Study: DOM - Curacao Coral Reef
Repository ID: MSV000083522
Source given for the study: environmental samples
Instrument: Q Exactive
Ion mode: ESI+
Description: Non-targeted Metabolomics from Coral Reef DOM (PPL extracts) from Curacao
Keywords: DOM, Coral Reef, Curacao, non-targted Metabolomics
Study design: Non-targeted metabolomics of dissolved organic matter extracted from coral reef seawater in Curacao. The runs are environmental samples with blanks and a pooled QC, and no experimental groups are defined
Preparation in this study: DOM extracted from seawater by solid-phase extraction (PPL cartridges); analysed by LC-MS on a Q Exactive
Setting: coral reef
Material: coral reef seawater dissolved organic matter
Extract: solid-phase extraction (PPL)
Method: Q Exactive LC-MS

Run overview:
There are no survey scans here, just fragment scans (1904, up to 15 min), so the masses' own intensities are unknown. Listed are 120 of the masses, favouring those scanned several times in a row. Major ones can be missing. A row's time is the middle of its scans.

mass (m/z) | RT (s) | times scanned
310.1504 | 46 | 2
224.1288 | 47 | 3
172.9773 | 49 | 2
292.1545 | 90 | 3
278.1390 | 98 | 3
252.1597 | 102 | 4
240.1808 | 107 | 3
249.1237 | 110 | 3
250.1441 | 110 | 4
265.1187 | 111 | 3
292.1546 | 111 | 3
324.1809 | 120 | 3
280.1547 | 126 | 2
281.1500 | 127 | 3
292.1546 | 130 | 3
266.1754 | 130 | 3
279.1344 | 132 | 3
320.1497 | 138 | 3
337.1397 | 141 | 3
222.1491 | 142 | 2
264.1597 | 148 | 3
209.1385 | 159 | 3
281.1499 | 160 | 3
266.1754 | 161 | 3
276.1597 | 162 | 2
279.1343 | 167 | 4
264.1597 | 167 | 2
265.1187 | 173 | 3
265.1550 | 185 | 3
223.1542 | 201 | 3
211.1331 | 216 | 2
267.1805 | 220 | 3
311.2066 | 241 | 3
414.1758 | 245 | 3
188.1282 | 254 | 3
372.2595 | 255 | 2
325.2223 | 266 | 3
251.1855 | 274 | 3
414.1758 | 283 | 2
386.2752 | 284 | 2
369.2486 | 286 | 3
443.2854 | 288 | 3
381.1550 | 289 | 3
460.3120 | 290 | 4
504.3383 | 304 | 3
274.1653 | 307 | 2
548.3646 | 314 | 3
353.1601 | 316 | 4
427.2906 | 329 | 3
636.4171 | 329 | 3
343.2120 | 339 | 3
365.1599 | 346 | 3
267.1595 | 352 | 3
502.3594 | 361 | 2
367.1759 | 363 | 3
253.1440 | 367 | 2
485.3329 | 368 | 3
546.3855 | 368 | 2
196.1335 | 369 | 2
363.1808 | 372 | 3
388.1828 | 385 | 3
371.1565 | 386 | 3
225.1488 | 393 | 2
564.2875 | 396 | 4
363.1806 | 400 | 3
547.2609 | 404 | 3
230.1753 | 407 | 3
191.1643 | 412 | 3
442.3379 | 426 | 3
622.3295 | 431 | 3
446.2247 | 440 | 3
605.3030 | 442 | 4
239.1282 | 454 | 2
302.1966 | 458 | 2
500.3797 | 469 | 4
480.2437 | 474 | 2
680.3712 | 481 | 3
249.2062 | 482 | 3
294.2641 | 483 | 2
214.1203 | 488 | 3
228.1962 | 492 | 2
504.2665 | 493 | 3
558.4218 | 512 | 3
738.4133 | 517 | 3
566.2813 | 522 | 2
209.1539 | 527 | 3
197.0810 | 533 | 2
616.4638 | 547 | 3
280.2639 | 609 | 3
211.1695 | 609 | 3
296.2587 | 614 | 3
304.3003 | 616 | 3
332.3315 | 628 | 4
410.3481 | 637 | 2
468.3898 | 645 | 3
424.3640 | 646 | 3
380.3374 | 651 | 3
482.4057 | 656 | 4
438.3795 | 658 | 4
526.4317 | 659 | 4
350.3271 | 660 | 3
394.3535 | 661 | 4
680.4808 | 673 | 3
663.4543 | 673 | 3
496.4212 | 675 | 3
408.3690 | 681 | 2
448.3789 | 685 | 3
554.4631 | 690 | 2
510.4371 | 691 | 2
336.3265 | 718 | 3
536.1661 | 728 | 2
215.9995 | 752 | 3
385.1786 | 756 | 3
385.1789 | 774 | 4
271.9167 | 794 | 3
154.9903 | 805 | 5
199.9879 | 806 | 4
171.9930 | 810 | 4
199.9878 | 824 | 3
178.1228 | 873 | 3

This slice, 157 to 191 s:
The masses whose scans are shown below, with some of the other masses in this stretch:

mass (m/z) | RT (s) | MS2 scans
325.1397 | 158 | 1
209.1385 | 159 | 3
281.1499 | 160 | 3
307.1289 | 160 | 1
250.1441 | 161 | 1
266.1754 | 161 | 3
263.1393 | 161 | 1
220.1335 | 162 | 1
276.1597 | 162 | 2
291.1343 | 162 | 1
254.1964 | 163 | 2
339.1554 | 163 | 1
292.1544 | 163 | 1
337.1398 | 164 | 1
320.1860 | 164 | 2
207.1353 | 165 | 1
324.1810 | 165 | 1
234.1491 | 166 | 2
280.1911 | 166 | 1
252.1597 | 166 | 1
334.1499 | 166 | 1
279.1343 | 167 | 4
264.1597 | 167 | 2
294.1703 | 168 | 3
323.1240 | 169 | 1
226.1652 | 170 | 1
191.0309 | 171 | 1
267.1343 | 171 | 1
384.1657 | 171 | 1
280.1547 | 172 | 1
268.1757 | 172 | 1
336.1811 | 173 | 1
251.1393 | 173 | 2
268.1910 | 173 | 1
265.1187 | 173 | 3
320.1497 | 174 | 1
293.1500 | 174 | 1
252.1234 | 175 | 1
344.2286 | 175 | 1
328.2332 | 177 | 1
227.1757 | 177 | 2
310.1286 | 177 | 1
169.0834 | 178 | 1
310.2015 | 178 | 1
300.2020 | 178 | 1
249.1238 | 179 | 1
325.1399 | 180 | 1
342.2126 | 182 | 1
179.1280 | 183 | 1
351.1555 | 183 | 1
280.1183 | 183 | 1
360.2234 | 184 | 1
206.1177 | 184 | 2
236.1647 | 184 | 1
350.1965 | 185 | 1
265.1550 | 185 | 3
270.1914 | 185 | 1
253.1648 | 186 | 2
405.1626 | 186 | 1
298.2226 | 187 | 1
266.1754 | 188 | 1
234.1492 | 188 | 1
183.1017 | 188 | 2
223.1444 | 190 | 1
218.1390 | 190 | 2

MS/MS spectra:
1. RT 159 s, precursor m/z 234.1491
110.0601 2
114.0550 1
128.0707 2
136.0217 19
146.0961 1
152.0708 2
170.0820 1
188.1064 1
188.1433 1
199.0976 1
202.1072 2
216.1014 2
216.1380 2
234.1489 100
Tentative composition C14H20NO2+.

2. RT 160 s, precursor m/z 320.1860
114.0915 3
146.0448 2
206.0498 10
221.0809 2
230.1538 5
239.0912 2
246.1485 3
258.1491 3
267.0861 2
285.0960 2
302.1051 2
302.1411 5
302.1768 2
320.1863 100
Tentative composition C18H26NO4+.

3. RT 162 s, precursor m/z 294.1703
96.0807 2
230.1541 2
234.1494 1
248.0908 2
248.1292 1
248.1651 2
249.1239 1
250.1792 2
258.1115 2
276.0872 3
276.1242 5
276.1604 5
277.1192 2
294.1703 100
Tentative composition C16H24NO4+.
Assigned peaks: 294.1703 C16H24NO4+ precursor; 276.1604 C16H22NO3+ (H2O lost); 248.1651 C15H22NO2+ (CH2O2 lost); 248.1292 C14H18NO3+ (C2H6O lost); 234.1494 C14H20NO2+ (C2H4O2 lost); 230.1541 C15H20NO+ (CH2O2 + H2O lost); 96.0807 C6H10N+

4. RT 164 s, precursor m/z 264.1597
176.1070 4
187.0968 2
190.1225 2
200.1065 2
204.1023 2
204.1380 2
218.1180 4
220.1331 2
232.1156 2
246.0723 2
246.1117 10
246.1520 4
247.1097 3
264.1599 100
Tentative composition C15H22NO3+.
Assigned peaks: 264.1599 C15H22NO3+ precursor; 220.1331 C13H18NO2+ (C2H4O lost); 218.1180 C13H16NO2+ (C2H6O lost); 204.1380 C13H18NO+ (C2H4O2 lost); 204.1023 C12H14NO2+ (C3H8O lost); 200.1065 C13H14NO+; 190.1225 C12H16NO+ (C3H6O2 lost); 176.1070 C11H14NO+ (C4H8O2 lost)

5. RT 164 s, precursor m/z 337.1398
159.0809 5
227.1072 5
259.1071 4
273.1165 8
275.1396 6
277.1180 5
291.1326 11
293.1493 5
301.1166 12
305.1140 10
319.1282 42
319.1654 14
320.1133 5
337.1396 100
Tentative composition C16H21N2O6+.
Assigned peaks: 337.1396 C16H21N2O6+ precursor; 320.1133 C16H18NO6+ (NH3 lost); 319.1282 C16H19N2O5+ (H2O lost); 305.1140 C15H17N2O5+ (CH4O lost); 293.1493 C15H21N2O4+ (CO2 lost); 277.1180 C14H17N2O4+ (C2H4O2 lost); 275.1396 C15H19N2O3+ (CH2O3 lost); 259.1071 C14H15N2O3+ (C2H6O3 lost); 227.1072 C15H15O2+; 159.0809 C11H11O+

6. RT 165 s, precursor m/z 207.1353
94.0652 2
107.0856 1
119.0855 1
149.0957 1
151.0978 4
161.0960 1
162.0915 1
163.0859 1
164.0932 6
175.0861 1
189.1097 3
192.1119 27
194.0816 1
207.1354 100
Tentative composition C9H15N6+.
Assigned peaks: 207.1354 C9H15N6+ precursor; 192.1119 C8H12N6+•; 164.0932 C7H10N5+ (C2H5N lost); 151.0978 C7H11N4+ (C2H4N2 lost); 94.0652 C6H8N+

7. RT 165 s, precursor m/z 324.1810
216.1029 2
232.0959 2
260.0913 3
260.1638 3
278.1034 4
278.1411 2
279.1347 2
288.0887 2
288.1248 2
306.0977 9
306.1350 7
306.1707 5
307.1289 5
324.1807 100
Tentative composition C17H26NO5+. A better scan would help confirm this.

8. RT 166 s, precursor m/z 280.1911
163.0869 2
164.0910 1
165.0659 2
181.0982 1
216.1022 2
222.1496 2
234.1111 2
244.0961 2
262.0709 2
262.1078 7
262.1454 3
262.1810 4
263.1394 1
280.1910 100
Tentative composition C16H26NO3+. A better scan would help confirm this.

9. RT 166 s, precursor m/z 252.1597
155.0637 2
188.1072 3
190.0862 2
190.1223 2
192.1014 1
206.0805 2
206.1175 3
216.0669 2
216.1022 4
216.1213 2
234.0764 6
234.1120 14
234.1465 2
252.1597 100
Tentative composition C14H22NO3+.

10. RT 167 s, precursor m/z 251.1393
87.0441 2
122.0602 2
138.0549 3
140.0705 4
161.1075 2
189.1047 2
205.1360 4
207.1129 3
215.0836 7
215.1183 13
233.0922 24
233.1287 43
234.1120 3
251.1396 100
Likely formula C13H18N2O3 ([M+H]+, ion C13H19N2O3+).
Assigned peaks: 251.1396 C13H19N2O3+ precursor; 234.1120 C13H16NO3+ (NH3 lost); 233.1287 C13H17N2O2+ (H2O lost); 215.1183 C13H15N2O+ (2 H2O lost); 207.1129 C11H15N2O2+ (C2H4O lost); 140.0705 C7H10NO2+; 138.0549 C7H8NO2+; 87.0441 C4H7O2+

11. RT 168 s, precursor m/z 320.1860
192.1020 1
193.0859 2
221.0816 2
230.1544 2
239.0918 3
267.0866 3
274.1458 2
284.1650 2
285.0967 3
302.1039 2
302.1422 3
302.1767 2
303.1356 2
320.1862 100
Tentative composition C18H26NO4+. A better scan would help confirm this.

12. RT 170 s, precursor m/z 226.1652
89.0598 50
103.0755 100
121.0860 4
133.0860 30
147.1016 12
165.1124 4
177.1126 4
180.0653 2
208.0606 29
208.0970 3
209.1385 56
Likely COCCOCCOCCOCCO (C9H20O5, [M+NH4]+). Likely class: Organooxygen compounds.
Chance of each structure for C9H20O5 [M+NH4]+: 71% COCCOCCOCCOCCO; 29% something else
Assigned peaks: 209.1385 C9H21O5+ (NH3 lost); 165.1124 C7H17O4+ (C2H7NO lost); 147.1016 C7H15O3+; 133.0860 C6H13O3+; 121.0860 C5H13O3+; 103.0755 C5H11O2+; 89.0598 C4H9O2+

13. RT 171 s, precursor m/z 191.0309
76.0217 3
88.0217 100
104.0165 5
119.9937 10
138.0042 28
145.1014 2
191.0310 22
Likely formula C6H10N2OS2 ([M+H]+, ion C6H11N2OS2+).
Chance of each structure for C6H10N2OS2 [M+H]+: 5% N#CCCSC(=S)NCCO (in silico); 5% CN(C)C(=S)S(=O)CCC#N (in silico); 90% something else
Assigned peaks: 191.0310 C6H11N2OS2+ precursor; 138.0042 C3H8NOS2+ (C3H3N lost); 119.9937 C3H6NS2+ (C3H5NO lost); 104.0165 C3H6NOS+ (C3H5NS lost); 88.0217 C3H6NS+

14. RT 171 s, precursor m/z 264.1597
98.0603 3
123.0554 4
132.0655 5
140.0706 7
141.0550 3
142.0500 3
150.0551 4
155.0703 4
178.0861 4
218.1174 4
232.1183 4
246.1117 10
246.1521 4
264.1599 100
Likely formula C15H21NO3 ([M+H]+, ion C15H22NO3+).
Assigned peaks: 264.1599 C15H22NO3+ precursor; 218.1174 C13H16NO2+ (C2H6O lost); 178.0861 C10H12NO2+ (C5H10O lost); 155.0703 C8H11O3+; 150.0551 C8H8NO2+; 142.0500 C6H8NO3+; 141.0550 C7H9O3+; 140.0706 C7H10NO2+; 132.0655 C5H10NO3+; 98.0603 C5H8NO+

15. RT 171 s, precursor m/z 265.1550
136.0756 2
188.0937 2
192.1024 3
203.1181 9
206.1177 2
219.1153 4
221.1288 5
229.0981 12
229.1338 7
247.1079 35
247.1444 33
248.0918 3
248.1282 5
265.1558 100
Tentative composition C14H21N2O3+. This ion alone may not settle the call.
Assigned peaks: 265.1558 C14H21N2O3+ precursor; 248.1282 C14H18NO3+ (NH3 lost); 247.1444 C14H19N2O2+ (H2O lost); 229.1338 C14H17N2O+ (2 H2O lost); 221.1288 C12H17N2O2+ (C2H4O lost); 206.1177 C12H16NO2+ (C2H5NO lost); 203.1181 C12H15N2O+ (C2H6O2 lost); 192.1024 C11H14NO2+ (C3H7NO lost); 136.0756 C8H10NO+

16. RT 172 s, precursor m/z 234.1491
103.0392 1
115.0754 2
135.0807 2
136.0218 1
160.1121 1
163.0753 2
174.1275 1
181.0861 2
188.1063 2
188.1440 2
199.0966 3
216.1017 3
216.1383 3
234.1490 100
Tentative composition C14H20NO2+.
Assigned peaks: 234.1490 C14H20NO2+ precursor; 216.1383 C14H18NO+ (H2O lost); 188.1440 C13H18N+ (CH2O2 lost); 188.1063 C12H14NO+ (C2H6O lost); 174.1275 C12H16N+ (C2H4O2 lost); 163.0753 C10H11O2+ (C4H9N lost); 160.1121 C11H14N+ (C3H6O2 lost); 135.0807 C9H11O+ (C5H9NO lost); 115.0754 C6H11O2+

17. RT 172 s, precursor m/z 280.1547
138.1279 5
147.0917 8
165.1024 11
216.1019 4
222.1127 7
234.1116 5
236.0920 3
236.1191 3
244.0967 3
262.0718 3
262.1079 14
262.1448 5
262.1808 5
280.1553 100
The ion is C15H22NO4+. A better scan would help confirm this.

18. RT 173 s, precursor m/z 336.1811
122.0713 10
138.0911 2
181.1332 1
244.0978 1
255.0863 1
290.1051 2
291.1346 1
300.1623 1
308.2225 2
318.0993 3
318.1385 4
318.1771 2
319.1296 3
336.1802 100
Tentative composition C18H26NO5+. The call may need more than this one scan.

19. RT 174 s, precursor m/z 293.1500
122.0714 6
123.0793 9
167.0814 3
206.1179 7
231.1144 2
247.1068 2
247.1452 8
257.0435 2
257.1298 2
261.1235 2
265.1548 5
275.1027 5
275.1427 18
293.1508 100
The ion is C15H21N2O4+.

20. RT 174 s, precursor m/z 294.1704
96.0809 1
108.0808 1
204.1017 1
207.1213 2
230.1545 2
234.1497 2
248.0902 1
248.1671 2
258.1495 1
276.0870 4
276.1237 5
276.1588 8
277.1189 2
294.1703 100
The ion is C16H24NO4+.

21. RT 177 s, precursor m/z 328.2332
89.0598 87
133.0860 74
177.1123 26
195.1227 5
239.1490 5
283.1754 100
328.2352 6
Tentatively CCOCCOCCOCCOCCOCCOCCO (C14H30O7, [M+NH4]+). Likely class: Organooxygen compounds.
Chance of each structure for C14H30O7 [M+NH4]+: 63% CCOCCOCCOCCOCCOCCOCCO; 37% something else
Assigned peaks: 328.2352 C14H34NO7+ precursor; 283.1754 C12H27O7+ (C2H7N lost); 239.1490 C10H23O6+ (C4H11NO lost); 195.1227 C8H19O5+; 177.1123 C8H17O4+; 133.0860 C6H13O3+; 89.0598 C4H9O2+

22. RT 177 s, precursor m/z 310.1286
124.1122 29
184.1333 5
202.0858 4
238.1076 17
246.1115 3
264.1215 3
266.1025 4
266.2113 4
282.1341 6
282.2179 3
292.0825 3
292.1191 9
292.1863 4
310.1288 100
Tentative composition C15H20NO6+.
Assigned peaks: 310.1288 C15H20NO6+ precursor; 282.1341 C14H20NO5+ (CO lost); 266.1025 C13H16NO5+ (C2H4O lost); 238.1076 C12H16NO4+ (C3H4O2 lost); 202.0858 C12H12NO2+; 124.1122 C8H14N+

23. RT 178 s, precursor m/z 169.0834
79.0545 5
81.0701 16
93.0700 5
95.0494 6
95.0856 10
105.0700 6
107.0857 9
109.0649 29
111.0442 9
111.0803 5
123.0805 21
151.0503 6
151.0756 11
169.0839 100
Tentative composition C7H14NaO3+.

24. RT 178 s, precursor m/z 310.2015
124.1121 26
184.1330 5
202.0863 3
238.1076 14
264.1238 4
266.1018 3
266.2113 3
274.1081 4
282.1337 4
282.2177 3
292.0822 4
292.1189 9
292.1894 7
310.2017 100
Neutral losses: CO2 to 266.2113. Small ions: 124.1121 C8H14N+. Formula: undetermined. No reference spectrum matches.

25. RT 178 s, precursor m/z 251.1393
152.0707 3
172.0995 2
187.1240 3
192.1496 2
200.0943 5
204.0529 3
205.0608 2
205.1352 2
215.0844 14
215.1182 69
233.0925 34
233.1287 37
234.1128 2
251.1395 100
Tentative composition C13H19N2O3+.
Chance of each structure for C13H18N2O3 [M+H]+: 26% Cladosin C (major tautomer), CC(C)=C1NC(=O)C(C(=N)C=CCC(C)O)=C1O; 74% something else
Assigned peaks: 251.1395 C13H19N2O3+ precursor; 233.1287 C13H17N2O2+ (H2O lost); 215.1182 C13H15N2O+ (2 H2O lost); 187.1240 C12H15N2+ (CH2O2 + H2O lost); 152.0707 C8H10NO2+ (C5H9NO lost)

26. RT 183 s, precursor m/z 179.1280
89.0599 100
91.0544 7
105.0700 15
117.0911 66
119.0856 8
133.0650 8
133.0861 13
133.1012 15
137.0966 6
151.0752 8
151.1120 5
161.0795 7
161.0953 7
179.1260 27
[M+H]+ of C8H18O4; a weak lead is 2-[2-(2-Ethoxyethoxy)ethoxy]ethanol, CCOCCOCCOCCO or something close to it. Likely class: Organooxygen compounds.
Chance of each structure for C8H18O4 [M+H]+: 27% 2-[2-(2-Ethoxyethoxy)ethoxy]ethanol, CCOCCOCCOCCO; 73% something else
Assigned peaks: 179.1260 C8H19O4+ precursor; 133.0861 C6H13O3+ (C2H6O lost); 117.0911 C6H13O2+ (C2H6O2 lost); 91.0544 C7H7+; 89.0599 C4H9O2+ (C4H10O2 lost)

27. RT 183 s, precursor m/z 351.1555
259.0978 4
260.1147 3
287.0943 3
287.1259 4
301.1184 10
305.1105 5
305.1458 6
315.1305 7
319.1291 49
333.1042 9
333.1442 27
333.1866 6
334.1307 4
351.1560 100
Tentative composition C17H23N2O6+.
Assigned peaks: 351.1560 C17H23N2O6+ precursor; 333.1442 C17H21N2O5+ (H2O lost); 319.1291 C16H19N2O5+ (CH4O lost); 301.1184 C16H17N2O4+

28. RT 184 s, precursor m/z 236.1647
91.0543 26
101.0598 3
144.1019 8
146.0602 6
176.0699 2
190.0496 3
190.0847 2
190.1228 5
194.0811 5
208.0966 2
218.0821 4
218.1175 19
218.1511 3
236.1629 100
Neutral losses: C2H6O to 190.1228. Small ions: 144.1019 C7H14NO2+, 101.0598 C5H9O2+, 91.0543 C7H7+. Formula: undetermined. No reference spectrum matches.

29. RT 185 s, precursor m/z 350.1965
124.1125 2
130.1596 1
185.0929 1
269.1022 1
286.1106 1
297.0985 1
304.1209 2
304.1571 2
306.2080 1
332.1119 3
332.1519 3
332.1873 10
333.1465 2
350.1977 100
Tentative composition C19H28NO5+.

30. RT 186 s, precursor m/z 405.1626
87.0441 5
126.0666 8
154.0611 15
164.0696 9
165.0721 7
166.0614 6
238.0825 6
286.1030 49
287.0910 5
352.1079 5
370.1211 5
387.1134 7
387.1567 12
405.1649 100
Small ions: 154.0611 C6H8N3O2+, 126.0666 C5H8N3O+, 87.0441 C4H7O2+. Formula: undetermined. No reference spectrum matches.

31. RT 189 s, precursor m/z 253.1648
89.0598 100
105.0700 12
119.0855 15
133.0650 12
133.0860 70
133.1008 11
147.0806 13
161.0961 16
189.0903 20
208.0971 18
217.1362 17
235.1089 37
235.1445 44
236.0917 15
Small ions: 133.0860 C6H13O3+, 89.0598 C4H9O2+. Formula: undetermined. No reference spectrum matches.

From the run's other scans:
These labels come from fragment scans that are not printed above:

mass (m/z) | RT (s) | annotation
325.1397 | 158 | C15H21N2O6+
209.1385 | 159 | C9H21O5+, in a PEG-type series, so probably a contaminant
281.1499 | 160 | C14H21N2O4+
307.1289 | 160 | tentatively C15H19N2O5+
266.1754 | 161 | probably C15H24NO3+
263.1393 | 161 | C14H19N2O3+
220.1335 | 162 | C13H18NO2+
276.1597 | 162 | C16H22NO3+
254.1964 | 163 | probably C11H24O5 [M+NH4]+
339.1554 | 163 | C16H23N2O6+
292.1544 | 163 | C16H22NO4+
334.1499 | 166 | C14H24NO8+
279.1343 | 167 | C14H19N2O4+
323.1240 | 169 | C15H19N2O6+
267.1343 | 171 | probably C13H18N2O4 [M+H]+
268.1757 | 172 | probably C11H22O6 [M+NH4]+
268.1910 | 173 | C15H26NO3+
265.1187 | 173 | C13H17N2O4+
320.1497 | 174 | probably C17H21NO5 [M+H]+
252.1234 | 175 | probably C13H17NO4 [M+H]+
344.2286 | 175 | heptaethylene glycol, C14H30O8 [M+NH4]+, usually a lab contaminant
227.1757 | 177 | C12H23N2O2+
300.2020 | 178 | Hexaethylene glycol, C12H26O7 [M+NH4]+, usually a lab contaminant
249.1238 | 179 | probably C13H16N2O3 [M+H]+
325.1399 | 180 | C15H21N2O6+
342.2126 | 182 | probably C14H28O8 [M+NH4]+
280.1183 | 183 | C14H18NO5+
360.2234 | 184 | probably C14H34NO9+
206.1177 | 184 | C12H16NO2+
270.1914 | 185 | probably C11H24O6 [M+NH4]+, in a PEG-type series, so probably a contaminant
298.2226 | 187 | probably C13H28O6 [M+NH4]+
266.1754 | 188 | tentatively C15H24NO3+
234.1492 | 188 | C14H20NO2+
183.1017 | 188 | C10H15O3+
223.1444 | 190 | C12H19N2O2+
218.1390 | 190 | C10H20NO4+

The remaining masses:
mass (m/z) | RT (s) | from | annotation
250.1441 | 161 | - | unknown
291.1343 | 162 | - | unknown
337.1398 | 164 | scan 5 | tentatively C16H21N2O6+
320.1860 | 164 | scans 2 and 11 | tentatively C18H26NO4+
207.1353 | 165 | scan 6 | tentatively C9H15N6+
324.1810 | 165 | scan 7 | tentatively C17H26NO5+
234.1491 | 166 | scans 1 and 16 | tentatively C14H20NO2+
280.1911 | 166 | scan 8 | tentatively C16H26NO3+
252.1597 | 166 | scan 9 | tentatively C14H22NO3+
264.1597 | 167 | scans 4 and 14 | probably C15H21NO3 [M+H]+
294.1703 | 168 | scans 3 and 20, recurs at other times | tentatively C16H24NO4+ (perhaps background, or a peak's tail)
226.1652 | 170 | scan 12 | likely COCCOCCOCCOCCO, C9H20O5 [M+NH4]+, usually a lab contaminant
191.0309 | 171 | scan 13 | probably C6H10N2OS2 [M+H]+
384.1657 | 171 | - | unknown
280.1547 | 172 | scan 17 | probably C15H22NO4+
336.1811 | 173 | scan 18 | tentatively C18H26NO5+
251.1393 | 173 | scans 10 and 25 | probably C13H18N2O3 [M+H]+
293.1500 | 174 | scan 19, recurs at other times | probably C15H21N2O4+ (perhaps background, or a peak's tail)
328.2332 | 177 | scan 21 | tentatively CCOCCOCCOCCOCCOCCOCCO, C14H30O7 [M+NH4]+, usually a lab contaminant
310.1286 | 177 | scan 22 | tentatively C15H20NO6+
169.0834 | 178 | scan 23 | tentatively C7H14NaO3+
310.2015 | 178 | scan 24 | unknown
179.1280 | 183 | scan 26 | tentatively 2-[2-(2-Ethoxyethoxy)ethoxy]ethanol or an isomer, C8H18O4 [M+H]+, usually a lab contaminant
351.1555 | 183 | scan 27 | tentatively C17H23N2O6+
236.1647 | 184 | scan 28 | unknown
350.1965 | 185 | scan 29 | tentatively C19H28NO5+
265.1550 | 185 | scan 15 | tentatively C14H21N2O3+
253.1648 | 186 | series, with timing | probably [M+H]+ of the molecule that gives 270.1914 (C11H24O6), in a PEG-type series, so probably a contaminant
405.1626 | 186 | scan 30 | unknown

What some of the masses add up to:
- At 185 s, 2 masses probably come from one molecule, C11H24O6, in a PEG-type series, so probably a contaminant: 270.1914 [M+NH4]+ and 253.1648 [M+H]+.